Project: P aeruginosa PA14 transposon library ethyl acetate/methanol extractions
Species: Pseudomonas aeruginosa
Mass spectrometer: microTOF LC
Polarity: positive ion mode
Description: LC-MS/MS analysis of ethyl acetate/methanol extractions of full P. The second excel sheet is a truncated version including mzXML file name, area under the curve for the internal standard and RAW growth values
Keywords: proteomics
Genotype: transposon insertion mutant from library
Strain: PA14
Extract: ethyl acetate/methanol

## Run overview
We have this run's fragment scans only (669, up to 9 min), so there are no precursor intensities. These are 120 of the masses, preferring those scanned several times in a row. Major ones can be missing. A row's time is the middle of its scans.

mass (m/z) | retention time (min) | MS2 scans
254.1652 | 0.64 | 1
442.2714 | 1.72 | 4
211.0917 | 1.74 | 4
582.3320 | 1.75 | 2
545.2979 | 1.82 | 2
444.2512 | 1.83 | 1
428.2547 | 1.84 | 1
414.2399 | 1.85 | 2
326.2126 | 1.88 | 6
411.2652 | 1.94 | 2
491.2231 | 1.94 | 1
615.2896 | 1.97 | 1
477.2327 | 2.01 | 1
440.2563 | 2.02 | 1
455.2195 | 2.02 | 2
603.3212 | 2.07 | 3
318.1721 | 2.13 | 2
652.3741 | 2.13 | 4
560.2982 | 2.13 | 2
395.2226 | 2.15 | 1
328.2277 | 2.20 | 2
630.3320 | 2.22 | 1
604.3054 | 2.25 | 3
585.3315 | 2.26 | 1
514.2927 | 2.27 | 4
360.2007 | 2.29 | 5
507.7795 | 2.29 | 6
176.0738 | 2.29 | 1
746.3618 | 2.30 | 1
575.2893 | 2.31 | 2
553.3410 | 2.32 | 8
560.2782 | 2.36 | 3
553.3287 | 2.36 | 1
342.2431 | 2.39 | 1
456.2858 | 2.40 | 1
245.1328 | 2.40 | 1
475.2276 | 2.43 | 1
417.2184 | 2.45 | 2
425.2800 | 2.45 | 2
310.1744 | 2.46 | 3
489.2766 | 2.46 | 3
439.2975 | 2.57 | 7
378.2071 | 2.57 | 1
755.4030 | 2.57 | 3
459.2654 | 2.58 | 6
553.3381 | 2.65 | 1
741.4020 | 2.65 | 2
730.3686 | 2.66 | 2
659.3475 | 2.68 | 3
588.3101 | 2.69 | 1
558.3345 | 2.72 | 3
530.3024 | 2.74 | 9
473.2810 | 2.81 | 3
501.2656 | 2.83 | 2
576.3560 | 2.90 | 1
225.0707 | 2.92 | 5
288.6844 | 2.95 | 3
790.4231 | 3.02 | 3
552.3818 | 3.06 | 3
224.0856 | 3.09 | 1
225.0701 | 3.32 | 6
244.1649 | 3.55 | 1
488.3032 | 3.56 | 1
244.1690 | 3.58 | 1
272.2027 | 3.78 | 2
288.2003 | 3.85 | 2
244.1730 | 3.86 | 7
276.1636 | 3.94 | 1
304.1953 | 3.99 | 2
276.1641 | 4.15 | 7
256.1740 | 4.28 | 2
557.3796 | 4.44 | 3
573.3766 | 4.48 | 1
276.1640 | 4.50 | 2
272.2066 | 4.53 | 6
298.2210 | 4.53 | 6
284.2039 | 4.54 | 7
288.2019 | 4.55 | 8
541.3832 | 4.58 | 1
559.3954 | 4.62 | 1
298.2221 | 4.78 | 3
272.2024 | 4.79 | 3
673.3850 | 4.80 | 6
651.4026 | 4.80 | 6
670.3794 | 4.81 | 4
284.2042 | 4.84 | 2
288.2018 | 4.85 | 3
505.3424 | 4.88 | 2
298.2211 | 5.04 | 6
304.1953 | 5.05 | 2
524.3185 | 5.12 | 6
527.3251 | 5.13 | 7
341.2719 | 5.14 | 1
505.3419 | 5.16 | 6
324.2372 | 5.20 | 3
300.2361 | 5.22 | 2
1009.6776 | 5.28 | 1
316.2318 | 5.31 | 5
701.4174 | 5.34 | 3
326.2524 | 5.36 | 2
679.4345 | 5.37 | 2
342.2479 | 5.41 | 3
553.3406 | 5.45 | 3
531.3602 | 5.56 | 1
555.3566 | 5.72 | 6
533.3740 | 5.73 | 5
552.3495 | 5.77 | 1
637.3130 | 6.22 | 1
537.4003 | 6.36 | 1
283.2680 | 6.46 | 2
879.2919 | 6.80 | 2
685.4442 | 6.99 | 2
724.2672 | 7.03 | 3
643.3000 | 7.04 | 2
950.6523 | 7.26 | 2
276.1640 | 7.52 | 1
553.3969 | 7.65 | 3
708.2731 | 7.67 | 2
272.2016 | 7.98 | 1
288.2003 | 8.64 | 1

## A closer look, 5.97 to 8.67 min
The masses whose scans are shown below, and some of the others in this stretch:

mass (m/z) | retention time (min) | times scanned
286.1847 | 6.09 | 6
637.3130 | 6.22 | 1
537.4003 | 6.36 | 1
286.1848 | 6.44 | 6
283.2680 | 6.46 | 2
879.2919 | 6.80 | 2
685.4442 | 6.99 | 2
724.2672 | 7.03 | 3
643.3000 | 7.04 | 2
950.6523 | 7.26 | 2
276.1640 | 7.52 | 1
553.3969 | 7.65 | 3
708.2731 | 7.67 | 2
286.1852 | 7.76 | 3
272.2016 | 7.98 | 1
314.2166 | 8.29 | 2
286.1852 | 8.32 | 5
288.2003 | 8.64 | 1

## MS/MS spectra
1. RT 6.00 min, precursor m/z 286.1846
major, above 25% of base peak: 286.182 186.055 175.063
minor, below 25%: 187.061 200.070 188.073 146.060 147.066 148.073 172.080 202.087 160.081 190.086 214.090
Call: Reads as calcium adduct ion (CaC15H29NNa+).

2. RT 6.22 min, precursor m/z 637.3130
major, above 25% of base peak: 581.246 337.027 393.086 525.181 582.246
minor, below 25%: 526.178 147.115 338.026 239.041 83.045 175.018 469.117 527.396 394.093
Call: Tentative composition C33H51O8P2+.
Peaks: 581.246 C29H43O8P2+ (loss of C4H8) | 525.181 C25H35O8P2+ (loss of C8H16) | 469.117 C21H27O8P2+ (loss of C12H24) | 393.086 C15H23O8P2+
Possible structures for C33H50O8P2 [M+H]+ (probability): CC(C)(C)c1ccc(OP2(=O)OCC3(CO2)COP(=O)(Oc2ccc(C(C)(C)C)cc2C(C)(C)C)OC3)c(C(C)(C)C)c1, p=0.47 | something else, p=0.53

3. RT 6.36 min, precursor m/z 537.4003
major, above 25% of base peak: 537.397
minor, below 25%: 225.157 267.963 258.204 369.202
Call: Tentative composition C29H53N4O5+.
Peaks: 537.397 C29H53N4O5+ (precursor) | 258.204 C14H28NO3+ | 225.157 C7H21N4O4+

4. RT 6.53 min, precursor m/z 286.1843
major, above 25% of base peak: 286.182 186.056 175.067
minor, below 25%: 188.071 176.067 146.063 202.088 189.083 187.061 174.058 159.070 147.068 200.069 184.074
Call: Reads as calcium adduct ion (CaC15H29NNa+).

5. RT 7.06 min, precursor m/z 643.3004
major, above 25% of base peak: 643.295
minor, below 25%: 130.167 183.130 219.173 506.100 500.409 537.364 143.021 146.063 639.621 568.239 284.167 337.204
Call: Tentative composition C33H50NaO7P2+. This ion alone may not settle the call.

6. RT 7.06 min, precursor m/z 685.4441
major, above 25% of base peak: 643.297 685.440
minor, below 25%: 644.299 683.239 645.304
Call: Tentative composition C42H63NaO4P+. This ion alone may not settle the call. Some main peaks are unassigned, so the spectrum may be mixed.

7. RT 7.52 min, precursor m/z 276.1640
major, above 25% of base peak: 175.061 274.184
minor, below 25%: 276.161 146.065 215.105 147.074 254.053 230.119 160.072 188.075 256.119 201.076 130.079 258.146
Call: Likely formula C16H21NO3 ([M+H]+, ion C16H22NO3+). Class: Quinolines and derivatives.
Peaks: 276.161 C16H22NO3+ (precursor) | 258.146 C16H20NO2+ (loss of H2O) | 230.119 C14H16NO2+ (loss of C2H6O) | 215.105 C14H15O2+ (loss of C2H7NO)
Possible structures for C16H21NO3 [M+H]+ (probability): 2-heptyl-1,3-dihydroxyquinolin-4-one, CCCCCCCc1c(O)c(=O)c2ccccc2n1O, p=0.10 | 3-hydroxy-2-(7-hydroxyheptyl)-1H-quinolin-4-one, OCCCCCCCc1nc2ccccc2c(O)c1O (in silico), p=0.09 | O=c1cc(CCCCCCCO)[nH]c2c(O)cccc12 (in silico), p=0.03 | something else, p=0.78

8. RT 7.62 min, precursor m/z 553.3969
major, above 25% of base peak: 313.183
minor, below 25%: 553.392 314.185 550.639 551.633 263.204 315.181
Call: Tentative composition C30H58NaO5S+. This scan alone may not settle the call.
Peaks: 553.392 C30H58NaO5S+ (precursor) | 263.204 C14H31O2S+
Possible structures for C30H58O5S [M+Na]+ (probability): Didodecyl 3,3'-sulphinylbispropionate, CCCCCCCCCCCCOC(=O)CC[S+]([O-])CCC(=O)OCCCCCCCCCCCC, p=0.20 | something else, p=0.80

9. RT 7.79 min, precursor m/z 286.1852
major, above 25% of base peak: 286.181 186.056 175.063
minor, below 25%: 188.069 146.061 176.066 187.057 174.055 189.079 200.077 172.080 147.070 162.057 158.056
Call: Reads as calcium adduct ion (CaC15H29NNa+).

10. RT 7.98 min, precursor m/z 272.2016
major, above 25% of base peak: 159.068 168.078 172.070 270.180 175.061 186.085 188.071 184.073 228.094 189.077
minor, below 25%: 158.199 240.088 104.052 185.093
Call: Tentative composition C18H26NO+. This scan alone may not settle the call.

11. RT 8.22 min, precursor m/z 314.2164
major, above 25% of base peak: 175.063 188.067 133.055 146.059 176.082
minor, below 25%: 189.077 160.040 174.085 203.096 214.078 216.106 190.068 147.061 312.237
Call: Likely metal adduct ion. This scan alone may not settle the call.

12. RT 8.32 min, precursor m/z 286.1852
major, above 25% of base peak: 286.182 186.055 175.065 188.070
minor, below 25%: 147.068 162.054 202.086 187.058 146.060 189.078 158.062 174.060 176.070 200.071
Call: Reads as calcium adduct ion (CaC15H29NNa+).

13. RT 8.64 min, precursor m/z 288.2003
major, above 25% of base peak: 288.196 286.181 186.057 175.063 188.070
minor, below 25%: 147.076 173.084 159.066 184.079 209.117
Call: Reads as magnesium adduct ion (MgC14H29N2ONa+).

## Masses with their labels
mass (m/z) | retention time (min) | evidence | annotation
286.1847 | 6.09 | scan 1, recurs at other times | probably a calcium adduct ion (perhaps background, or a peak's tail)
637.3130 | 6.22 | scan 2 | tentatively C33H51O8P2+
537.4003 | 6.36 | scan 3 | tentatively C29H53N4O5+
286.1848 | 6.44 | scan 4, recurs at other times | probably a calcium adduct ion (perhaps background, or a peak's tail)
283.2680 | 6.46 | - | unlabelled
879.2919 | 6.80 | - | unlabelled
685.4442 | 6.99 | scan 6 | tentatively C42H63NaO4P+ (the spectrum may be mixed)
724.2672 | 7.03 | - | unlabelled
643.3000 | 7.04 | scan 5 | tentatively C33H50NaO7P2+
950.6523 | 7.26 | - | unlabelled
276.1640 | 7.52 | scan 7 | probably C16H21NO3 [M+H]+
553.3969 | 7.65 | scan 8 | tentatively C30H58NaO5S+
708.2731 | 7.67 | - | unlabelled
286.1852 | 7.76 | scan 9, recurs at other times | probably a calcium adduct ion (perhaps background, or a peak's tail)
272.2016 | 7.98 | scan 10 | tentatively C18H26NO+
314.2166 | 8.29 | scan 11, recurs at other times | probably a metal adduct ion (perhaps background, or a peak's tail)
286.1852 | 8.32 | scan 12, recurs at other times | probably a calcium adduct ion (perhaps background, or a peak's tail)
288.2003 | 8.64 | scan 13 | probably a magnesium adduct ion